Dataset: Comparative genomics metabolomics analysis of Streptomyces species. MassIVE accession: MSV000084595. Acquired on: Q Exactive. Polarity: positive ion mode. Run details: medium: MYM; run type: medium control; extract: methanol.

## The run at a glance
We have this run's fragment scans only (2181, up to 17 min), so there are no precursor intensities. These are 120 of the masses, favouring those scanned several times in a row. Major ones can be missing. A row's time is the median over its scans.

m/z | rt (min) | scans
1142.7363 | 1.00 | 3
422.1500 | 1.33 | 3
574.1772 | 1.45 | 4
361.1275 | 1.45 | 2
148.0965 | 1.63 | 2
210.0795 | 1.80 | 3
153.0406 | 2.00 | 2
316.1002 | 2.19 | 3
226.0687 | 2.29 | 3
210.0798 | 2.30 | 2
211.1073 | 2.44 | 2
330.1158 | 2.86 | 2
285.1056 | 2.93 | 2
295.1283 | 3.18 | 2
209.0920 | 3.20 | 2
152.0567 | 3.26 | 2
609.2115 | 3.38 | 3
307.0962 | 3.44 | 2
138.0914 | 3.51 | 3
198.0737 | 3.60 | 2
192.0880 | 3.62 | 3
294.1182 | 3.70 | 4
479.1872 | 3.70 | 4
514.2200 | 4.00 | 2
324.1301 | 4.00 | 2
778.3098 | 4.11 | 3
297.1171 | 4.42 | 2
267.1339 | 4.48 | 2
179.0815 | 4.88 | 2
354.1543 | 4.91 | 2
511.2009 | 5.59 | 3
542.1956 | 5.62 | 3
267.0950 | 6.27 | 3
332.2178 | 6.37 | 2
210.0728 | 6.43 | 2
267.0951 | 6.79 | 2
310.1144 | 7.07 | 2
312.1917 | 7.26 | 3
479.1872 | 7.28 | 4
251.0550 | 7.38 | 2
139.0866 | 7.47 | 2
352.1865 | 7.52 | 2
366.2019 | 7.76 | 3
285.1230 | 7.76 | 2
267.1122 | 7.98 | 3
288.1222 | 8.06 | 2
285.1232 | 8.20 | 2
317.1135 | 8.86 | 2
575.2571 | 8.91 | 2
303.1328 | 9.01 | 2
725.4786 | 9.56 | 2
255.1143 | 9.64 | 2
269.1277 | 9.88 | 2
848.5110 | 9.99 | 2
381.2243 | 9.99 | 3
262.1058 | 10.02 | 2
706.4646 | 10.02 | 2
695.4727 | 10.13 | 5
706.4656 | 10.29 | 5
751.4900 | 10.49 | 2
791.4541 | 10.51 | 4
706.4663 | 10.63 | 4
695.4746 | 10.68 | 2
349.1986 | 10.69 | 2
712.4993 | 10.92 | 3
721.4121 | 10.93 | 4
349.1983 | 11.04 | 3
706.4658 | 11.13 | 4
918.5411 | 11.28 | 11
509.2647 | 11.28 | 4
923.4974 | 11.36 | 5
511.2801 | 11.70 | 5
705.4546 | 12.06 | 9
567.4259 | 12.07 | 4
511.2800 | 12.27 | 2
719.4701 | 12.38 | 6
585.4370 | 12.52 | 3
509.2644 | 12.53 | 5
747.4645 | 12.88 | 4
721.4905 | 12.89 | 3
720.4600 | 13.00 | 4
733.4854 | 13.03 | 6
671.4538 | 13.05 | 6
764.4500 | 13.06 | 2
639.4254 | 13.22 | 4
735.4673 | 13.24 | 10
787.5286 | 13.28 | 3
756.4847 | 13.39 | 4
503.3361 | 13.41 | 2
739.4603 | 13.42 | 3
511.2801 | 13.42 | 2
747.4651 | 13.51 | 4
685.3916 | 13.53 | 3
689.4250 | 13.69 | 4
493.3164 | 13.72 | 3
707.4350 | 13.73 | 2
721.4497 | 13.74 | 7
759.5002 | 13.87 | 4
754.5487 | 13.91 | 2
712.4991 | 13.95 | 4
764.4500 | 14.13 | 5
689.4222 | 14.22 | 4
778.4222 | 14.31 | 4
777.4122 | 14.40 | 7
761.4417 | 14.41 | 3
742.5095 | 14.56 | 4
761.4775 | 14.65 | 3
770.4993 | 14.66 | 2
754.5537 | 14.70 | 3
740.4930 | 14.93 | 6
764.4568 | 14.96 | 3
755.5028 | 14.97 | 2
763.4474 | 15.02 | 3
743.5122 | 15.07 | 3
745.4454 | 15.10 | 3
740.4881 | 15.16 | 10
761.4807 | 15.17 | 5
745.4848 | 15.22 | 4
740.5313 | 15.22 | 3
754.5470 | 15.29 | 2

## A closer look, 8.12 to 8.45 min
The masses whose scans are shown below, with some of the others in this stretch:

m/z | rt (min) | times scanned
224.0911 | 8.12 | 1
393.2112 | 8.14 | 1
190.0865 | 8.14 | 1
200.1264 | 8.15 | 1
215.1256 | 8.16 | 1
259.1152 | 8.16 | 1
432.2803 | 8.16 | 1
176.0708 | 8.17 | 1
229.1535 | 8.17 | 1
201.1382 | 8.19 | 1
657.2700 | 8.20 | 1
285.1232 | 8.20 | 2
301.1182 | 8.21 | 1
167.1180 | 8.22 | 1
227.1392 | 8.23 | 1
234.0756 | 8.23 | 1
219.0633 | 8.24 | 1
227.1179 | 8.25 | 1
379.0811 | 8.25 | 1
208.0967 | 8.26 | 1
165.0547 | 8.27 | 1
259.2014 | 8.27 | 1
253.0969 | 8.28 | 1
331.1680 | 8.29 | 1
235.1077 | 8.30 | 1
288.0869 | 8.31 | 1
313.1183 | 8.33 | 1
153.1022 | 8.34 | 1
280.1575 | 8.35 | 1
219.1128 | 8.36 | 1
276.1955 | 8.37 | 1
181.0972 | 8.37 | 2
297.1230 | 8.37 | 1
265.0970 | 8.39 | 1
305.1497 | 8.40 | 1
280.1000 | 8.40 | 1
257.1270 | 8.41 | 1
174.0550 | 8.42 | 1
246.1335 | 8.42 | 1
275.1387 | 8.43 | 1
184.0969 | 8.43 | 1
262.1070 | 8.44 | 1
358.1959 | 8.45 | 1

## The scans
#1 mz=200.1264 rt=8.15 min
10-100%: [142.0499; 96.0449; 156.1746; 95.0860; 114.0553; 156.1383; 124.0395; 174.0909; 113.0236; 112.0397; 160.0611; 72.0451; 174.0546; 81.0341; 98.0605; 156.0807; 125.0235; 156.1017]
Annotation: Fragments with one fitting formula: 156.1383 C9H18NO+, 156.1017 C8H14NO2+, 142.0499 C6H8NO3+, 113.0236 C5H5O3+.

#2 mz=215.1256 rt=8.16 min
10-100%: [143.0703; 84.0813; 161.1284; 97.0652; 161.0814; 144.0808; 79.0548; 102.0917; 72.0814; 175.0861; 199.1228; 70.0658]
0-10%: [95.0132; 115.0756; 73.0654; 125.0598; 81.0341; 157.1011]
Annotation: Fragments with one fitting formula: 161.1284 C7H17N2O2+, 143.0703 C7H11O3+, 84.0813 C5H10N+, 73.0654 C4H9O+, 72.0814 C4H10N+.

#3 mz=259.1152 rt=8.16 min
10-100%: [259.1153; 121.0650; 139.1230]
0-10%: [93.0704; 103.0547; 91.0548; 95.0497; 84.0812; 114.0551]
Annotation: Fragments with one fitting formula: 139.1230 C8H15N2+, 121.0650 C8H9O+, 103.0547 C8H7+, 93.0704 C7H9+, 91.0548 C7H7+. Candidate ion formulas, none certain: C8H15N6O4+, score 0.17.

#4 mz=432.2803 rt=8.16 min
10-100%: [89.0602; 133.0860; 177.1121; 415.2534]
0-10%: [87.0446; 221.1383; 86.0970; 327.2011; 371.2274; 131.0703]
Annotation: Likely Nonaethylene glycol, OCCOCCOCCOCCOCCOCCOCCOCCOCCO (C18H38O10, [M+NH4]+). Likely class: Organooxygen compounds.
Fragment ions: 87.0446 C4H7O2+ | 89.0602 C4H9O2+ | 133.0860 C6H13O3+ | 177.1121 C8H17O4+ | 415.2534 C18H39O10+ (NH3 lost)
Candidates for C18H38O10 [M+NH4]+, with the chance of each: Nonaethylene glycol, OCCOCCOCCOCCOCCOCCOCCOCCOCCO 0.88 | none of these 0.12

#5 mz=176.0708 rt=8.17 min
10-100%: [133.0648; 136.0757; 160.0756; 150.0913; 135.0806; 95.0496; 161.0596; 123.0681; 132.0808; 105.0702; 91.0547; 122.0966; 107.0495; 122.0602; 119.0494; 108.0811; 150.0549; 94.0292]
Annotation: Ion formula probably C10H10NO2+.
Fragment ions: 91.0547 C7H7+ (C3H3NO2 lost) | 94.0292 C5H4NO+ (C5H6O lost) | 95.0496 C6H7O+ (C4H3NO lost) | 105.0702 C8H9+ (C2HNO2 lost) | 107.0495 C7H7O+ (C3H3NO lost) | 119.0494 C8H7O+ (C2H3NO lost) | 122.0602 C7H8NO+ (C3H2O lost) | 123.0681 C7H9NO+• | 132.0808 C9H10N+ (CO2 lost) | 133.0648 C9H9O+ (HNCO lost) | 150.0549 C8H8NO2+ (C2H2 lost)

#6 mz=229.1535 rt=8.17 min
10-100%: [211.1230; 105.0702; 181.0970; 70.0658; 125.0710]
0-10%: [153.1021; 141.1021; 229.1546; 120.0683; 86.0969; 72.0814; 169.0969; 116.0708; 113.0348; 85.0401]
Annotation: Fragments with one fitting formula: 153.1021 C8H13N2O+, 125.0710 C6H9N2O+.

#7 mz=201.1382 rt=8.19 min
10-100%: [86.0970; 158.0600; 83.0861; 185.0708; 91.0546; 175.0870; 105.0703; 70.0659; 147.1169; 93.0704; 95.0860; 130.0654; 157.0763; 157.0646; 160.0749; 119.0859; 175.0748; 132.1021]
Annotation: Fragments with one fitting formula: 157.0763 C10H9N2+, 147.1169 C11H15+, 130.0654 C9H8N+, 119.0859 C9H11+, 105.0703 C8H9+, 95.0860 C7H11+, 93.0704 C7H9+, 91.0546 C7H7+, 86.0970 C5H12N+, 83.0861 C6H11+.

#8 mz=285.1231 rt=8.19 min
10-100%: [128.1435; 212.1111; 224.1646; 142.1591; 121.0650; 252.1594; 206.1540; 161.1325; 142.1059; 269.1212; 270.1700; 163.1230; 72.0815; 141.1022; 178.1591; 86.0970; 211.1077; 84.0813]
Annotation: Ion formula C16H17N2O3+; adduct and structure open. This scan alone may not settle the call. Some main peaks are unassigned, so the spectrum may be mixed.

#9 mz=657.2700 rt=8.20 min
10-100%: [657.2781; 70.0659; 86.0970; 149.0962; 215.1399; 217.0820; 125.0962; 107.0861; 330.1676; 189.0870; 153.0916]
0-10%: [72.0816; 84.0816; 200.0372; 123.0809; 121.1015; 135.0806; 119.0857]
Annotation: Fragments with one fitting formula: 153.0916 C9H13O2+, 149.0962 C10H13O+, 135.0806 C9H11O+, 125.0962 C8H13O+, 123.0809 C8H11O+, 121.1015 C9H13+, 119.0857 C9H11+, 107.0861 C8H11+, 86.0970 C5H12N+.

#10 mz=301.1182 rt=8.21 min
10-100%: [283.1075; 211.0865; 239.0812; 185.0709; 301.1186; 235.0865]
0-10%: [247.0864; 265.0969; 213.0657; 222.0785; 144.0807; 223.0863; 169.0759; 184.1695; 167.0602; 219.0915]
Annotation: Tentatively 3,4,5-trihydroxy-1-(9H-pyrido[3,4-b]indol-1-yl)pentan-1-one, O=C(CC(O)C(O)CO)c1nccc2c1[nH]c1ccccc12 (C16H16N2O4, [M+H]+). Likely class: Harmala alkaloids.
Fragment ions: 185.0709 C11H9N2O+ (C5H8O3 lost) | 211.0865 C13H11N2O+ (C3H6O3 lost) | 235.0865 C15H11N2O+ | 239.0812 C14H11N2O2+ (C2H6O2 lost) | 247.0864 C16H11N2O+ (3 H2O lost) | 265.0969 C16H13N2O2+ (2 H2O lost) | 283.1075 C16H15N2O3+ (H2O lost) | 301.1186 C16H17N2O4+ (precursor)
Candidates for C16H16N2O4 [M+H]+, with the chance of each: 3,4,5-trihydroxy-1-(9H-pyrido[3,4-b]indol-1-yl)pentan-1-one, O=C(CC(O)C(O)CO)c1nccc2c1[nH]c1ccccc12 0.64 | 3,4,5-trihydroxy-2-(9H-pyrido[3,4-b]indol-1-yl)pentanal, O=CC(c1nccc2c1[nH]c1ccccc12)C(O)C(O)CO 0.03 | none of these 0.33

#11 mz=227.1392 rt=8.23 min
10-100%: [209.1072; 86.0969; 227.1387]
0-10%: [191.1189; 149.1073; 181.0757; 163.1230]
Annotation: Ion formula probably C11H19N2O3+. Some main peaks are unassigned, so the spectrum may be mixed.

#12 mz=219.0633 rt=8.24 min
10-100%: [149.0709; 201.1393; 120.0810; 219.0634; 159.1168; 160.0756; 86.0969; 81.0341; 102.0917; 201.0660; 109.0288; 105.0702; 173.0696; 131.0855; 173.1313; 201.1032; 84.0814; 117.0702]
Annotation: Fragments with one fitting formula: 131.0855 C10H11+, 117.0702 C9H9+, 109.0288 C6H5O2+, 105.0702 C8H9+, 102.0917 C5H12NO+, 86.0969 C5H12N+, 84.0814 C5H10N+, 81.0341 C5H5O+.

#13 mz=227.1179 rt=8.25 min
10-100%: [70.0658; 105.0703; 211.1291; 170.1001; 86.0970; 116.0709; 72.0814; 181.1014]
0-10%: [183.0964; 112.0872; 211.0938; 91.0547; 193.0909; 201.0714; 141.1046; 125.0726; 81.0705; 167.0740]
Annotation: Ion formula probably C14H15N2O+.
Fragment ions: 70.0658 C4H8N+ (C10H7NO lost) | 72.0814 C4H10N+ (C10H5NO lost) | 81.0705 C6H9+ (C8H6N2O lost) | 91.0547 C7H7+ (C7H8N2O lost) | 105.0703 C8H9+ (C6H6N2O lost)

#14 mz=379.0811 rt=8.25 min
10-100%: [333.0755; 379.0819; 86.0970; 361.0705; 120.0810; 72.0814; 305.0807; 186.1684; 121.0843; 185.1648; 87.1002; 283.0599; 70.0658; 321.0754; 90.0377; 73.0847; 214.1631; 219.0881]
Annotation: Losses from the precursor: H2O to 361.0705, CH2O2 to 333.0755, C2H2O3 to 305.0807. Fragments with one fitting formula: 120.0810 C8H10N+, 86.0970 C5H12N+, 72.0814 C4H10N+. Candidate ion formulas, none certain: C13H19N2O9S+, score 0.09.

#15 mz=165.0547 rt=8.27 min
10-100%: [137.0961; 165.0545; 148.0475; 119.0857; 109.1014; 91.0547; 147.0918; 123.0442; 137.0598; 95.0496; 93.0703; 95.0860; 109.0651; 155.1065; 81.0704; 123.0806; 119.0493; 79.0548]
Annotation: Losses from the precursor: CO to 137.0598, C2H2O to 123.0442, CH2O2 to 119.0493, C2H2O3 to 91.0547. Fragments with one fitting formula: 123.0442 C7H7O2+, 109.0651 C7H9O+, 95.0496 C6H7O+, 93.0703 C7H9+, 91.0547 C7H7+, 81.0704 C6H9+, 79.0548 C6H7+.

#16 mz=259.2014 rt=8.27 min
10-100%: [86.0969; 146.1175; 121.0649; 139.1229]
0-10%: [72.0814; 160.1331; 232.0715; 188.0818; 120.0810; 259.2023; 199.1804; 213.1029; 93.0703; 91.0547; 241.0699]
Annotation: Likely Leu-leu-ome, COC(=O)C(CC(C)C)NC(=O)C(N)CC(C)C or a close isomer (C13H26N2O3, [M+H]+). Likely class: Carboxylic acids and derivatives.
Fragment ions: 72.0814 C4H10N+ (C9H17NO3 lost) | 86.0969 C5H12N+ (C8H15NO3 lost) | 120.0810 C8H10N+ | 121.0649 C8H9O+ | 139.1229 C8H15N2+ (C5H12O3 lost) | 146.1175 C7H16NO2+ (C6H11NO lost) | 160.1331 C8H18NO2+ (C5H9NO lost) | 259.2023 C13H27N2O3+ (precursor)
Candidates for C13H26N2O3 [M+H]+, with the chance of each: Leu-leu-ome, COC(=O)C(CC(C)C)NC(=O)C(N)CC(C)C 0.50 | none of these 0.50

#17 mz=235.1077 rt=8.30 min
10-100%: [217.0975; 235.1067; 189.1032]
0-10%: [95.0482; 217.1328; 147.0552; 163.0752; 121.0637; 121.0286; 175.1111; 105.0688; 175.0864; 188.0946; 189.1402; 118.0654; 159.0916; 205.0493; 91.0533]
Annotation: C12H15N2O3+; most likely C12H14N2O3 as [M+H]+. No structure assigned.
Fragment ions: 121.0286 C7H5O2+ (C5H10N2O lost) | 147.0552 C8H7N2O+ (C4H8O2 lost) | 163.0752 C10H11O2+ (C2H4N2O lost) | 189.1032 C11H13N2O+ (CH2O2 lost) | 217.0975 C12H13N2O2+ (H2O lost) | 235.1067 C12H15N2O3+ (precursor)

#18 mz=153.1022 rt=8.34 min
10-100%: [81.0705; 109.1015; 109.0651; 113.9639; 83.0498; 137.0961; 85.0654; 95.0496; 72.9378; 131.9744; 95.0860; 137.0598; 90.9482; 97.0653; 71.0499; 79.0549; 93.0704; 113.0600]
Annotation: Ion formula probably C8H13N2O+. Possibly formed in the source.
Fragment ions: 71.0499 C4H7O+ (C4H6N2 lost) | 79.0549 C6H7+ (C2H6N2O lost) | 81.0705 C6H9+ (C2H4N2O lost) | 83.0498 C5H7O+ (C3H6N2 lost) | 85.0654 C5H9O+ (C3H4N2 lost) | 93.0704 C7H9+ (CH4N2O lost) | 95.0496 C6H7O+ (C2H6N2 lost) | 95.0860 C7H11+ (CH2N2O lost) | 97.0653 C6H9O+ (C2H4N2 lost) | 109.0651 C7H9O+ (CH4N2 lost)

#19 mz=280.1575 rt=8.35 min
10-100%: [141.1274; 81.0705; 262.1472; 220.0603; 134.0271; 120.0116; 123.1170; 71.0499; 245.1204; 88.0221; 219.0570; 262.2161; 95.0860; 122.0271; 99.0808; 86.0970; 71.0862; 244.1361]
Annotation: Tentatively S-(1,4-dihydroxynonan-3-yl)-cysteine, CCCCCC(O)C(CCO)SCC(N)C(=O)O (C12H25NO4S, [M+H]+). Likely class: Carboxylic acids and derivatives.
Fragment ions: 71.0499 C4H7O+ | 71.0862 C5H11+ | 81.0705 C6H9+ | 86.0970 C5H12N+ (C7H14O4S lost) | 88.0221 C3H6NS+ (C9H20O4 lost) | 95.0860 C7H11+ | 99.0808 C6H11O+ (C6H15NO3S lost) | 120.0116 C3H6NO2S+ (C9H20O2 lost) | 122.0271 C3H8NO2S+ (C9H18O2 lost) | 123.1170 C9H15+ | 134.0271 C4H8NO2S+ (C8H18O2 lost) | 141.1274 C9H17O+ (C3H9NO3S lost) | 244.1361 C12H22NO2S+ (2 H2O lost) | 245.1204 C12H21O3S+ (H2O + NH3 lost) | 262.1472 C12H24NO3S+ (H2O lost)
Candidates for C12H25NO4S [M+H]+, with the chance of each: S-(1,4-dihydroxynonan-3-yl)-cysteine, CCCCCC(O)C(CCO)SCC(N)C(=O)O 0.59 | none of these 0.41

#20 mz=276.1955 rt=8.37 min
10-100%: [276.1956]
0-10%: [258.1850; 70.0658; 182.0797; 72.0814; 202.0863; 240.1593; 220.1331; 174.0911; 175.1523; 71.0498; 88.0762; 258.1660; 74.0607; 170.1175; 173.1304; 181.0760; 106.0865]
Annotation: Ion formula probably C17H26NO2+.
Fragment ions: 70.0658 C4H8N+ | 71.0498 C4H7O+ | 72.0814 C4H10N+ | 74.0607 C3H8NO+ | 88.0762 C4H10NO+ (C13H16O lost) | 106.0865 C4H12NO2+ (C13H14 lost) | 170.1175 C9H16NO2+ (C8H10 lost) | 174.0911 C11H12NO+ (C6H14O lost) | 220.1331 C13H18NO2+ (C4H8 lost) | 258.1850 C17H24NO+ (H2O lost) | 276.1956 C17H26NO2+ (precursor)

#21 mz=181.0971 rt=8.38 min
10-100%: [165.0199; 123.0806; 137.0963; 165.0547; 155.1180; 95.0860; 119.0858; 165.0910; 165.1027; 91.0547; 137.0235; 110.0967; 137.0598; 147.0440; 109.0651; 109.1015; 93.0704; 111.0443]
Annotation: Ion formula probably C9H13N2O2+.

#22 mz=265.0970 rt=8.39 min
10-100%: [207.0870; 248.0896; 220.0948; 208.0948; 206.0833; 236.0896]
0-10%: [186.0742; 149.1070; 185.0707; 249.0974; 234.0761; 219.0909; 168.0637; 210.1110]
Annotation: Ion formula C16H13N2O2+; adduct and structure open. This scan alone may not settle the call. Some main peaks are unassigned, so the spectrum may be mixed.

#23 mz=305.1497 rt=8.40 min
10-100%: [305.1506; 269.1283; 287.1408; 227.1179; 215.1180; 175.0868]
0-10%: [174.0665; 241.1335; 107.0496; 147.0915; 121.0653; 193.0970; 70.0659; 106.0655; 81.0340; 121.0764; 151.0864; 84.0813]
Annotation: Ion formula probably C16H21N2O4+. This scan alone may not settle the call.
Fragment ions: 70.0659 C4H8N+ | 81.0340 C5H5O+ | 84.0813 C5H10N+ | 106.0655 C7H8N+ (C9H13NO4 lost) | 107.0496 C7H7O+ (C9H14N2O3 lost) | 121.0653 C8H9O+ (C8H12N2O3 lost) | 121.0764 C7H9N2+ (C9H12O4 lost) | 147.0915 C9H11N2+ (C7H10O4 lost) | 151.0864 C8H11N2O+ (C8H10O3 lost) | 175.0868 C10H11N2O+ (C6H10O3 lost) | 193.0970 C10H13N2O2+ (C6H8O2 lost) | 215.1180 C13H15N2O+ (C3H6O3 lost) | 227.1179 C14H15N2O+ (C2H6O3 lost) | 241.1335 C15H17N2O+ (CH2O2 + H2O lost) | 269.1283 C16H17N2O2+ (2 H2O lost) | 305.1506 C16H21N2O4+ (precursor)
Candidates for C16H20N2O4 [M+H]+, with the chance of each: OCC1C(O)C(O)C(O)c2nc(CCc3ccccc3)cn21 0.11 | none of these 0.89

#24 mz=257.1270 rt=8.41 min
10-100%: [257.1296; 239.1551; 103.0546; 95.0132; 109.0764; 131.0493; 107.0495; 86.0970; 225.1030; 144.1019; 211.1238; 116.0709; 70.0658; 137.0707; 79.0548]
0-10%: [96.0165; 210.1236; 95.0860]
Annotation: Ion formula probably C15H17N2O2+.
Fragment ions: 70.0658 C4H8N+ (C11H9NO2 lost) | 79.0548 C6H7+ (C9H10N2O2 lost) | 86.0970 C5H12N+ (C10H5NO2 lost) | 95.0132 C5H3O2+ (C10H14N2 lost) | 95.0860 C7H11+ (C8H6N2O2 lost) | 103.0546 C8H7+ (C7H10N2O2 lost) | 107.0495 C7H7O+ (C8H10N2O lost) | 109.0764 C6H9N2+ (C9H8O2 lost) | 116.0709 C5H10NO2+ (C10H7N lost) | 131.0493 C9H7O+ (C6H10N2O lost) | 137.0707 C7H9N2O+ (C8H8O lost) | 211.1238 C14H15N2+ (CH2O2 lost) | 225.1030 C14H13N2O+ (CH4O lost) | 257.1296 C15H17N2O2+ (precursor)

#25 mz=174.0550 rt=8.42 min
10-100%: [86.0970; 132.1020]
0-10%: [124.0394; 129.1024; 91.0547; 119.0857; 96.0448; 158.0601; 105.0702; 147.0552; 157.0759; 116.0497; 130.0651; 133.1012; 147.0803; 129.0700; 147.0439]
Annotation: Ion formula probably C10H8NO2+. This scan alone may not settle the call. Some main peaks are unassigned, so the spectrum may be mixed.

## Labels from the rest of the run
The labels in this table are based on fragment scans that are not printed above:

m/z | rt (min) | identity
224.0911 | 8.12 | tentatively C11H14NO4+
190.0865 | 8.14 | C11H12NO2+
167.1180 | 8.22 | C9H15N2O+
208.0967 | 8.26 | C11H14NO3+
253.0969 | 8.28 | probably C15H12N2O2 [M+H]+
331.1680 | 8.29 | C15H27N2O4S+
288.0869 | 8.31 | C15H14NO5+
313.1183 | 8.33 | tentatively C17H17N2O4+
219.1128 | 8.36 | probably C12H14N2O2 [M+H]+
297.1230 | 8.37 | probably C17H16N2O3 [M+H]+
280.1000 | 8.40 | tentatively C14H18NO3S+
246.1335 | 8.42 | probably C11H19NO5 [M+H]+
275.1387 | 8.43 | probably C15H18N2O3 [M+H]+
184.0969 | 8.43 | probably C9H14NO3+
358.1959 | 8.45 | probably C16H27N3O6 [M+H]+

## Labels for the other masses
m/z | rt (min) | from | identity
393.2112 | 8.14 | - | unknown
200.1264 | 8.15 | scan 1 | unknown
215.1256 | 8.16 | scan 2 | unknown
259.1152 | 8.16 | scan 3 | unknown
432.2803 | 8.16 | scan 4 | likely Nonaethylene glycol, C18H38O10 [M+NH4]+, usually a lab contaminant
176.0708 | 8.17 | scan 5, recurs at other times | tentatively C10H10NO2+ (perhaps background, or a peak's tail)
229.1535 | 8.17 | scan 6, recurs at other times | unknown (perhaps background, or a peak's tail)
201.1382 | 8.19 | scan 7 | unknown
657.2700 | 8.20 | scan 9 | unknown
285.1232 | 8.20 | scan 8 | probably C16H17N2O3+ (the spectrum may be mixed)
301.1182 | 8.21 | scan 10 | tentatively 3,4,5-trihydroxy-1-(9H-pyrido[3,4-b]indol-1-yl)pentan-1-one, C16H16N2O4 [M+H]+
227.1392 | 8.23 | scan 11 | tentatively C11H19N2O3+ (the spectrum may be mixed)
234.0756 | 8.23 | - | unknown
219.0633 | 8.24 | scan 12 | unknown
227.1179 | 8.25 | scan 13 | tentatively C14H15N2O+
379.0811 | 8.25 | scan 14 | unknown
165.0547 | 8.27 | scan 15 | unknown
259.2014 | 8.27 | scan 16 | likely Leu-leu-ome or an isomer, C13H26N2O3 [M+H]+
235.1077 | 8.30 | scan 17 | probably C12H14N2O3 [M+H]+
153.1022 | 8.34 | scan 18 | tentatively C8H13N2O+
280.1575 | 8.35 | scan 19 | tentatively S-(1,4-dihydroxynonan-3-yl)-cysteine, C12H25NO4S [M+H]+
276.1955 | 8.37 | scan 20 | tentatively C17H26NO2+
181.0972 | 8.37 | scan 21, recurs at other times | tentatively C9H13N2O2+ (perhaps background, or a peak's tail)
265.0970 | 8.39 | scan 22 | probably C16H13N2O2+ (the spectrum may be mixed)
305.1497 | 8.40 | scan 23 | tentatively C16H21N2O4+
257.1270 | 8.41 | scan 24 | tentatively C15H17N2O2+
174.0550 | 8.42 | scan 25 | tentatively C10H8NO2+ (the spectrum may be mixed)
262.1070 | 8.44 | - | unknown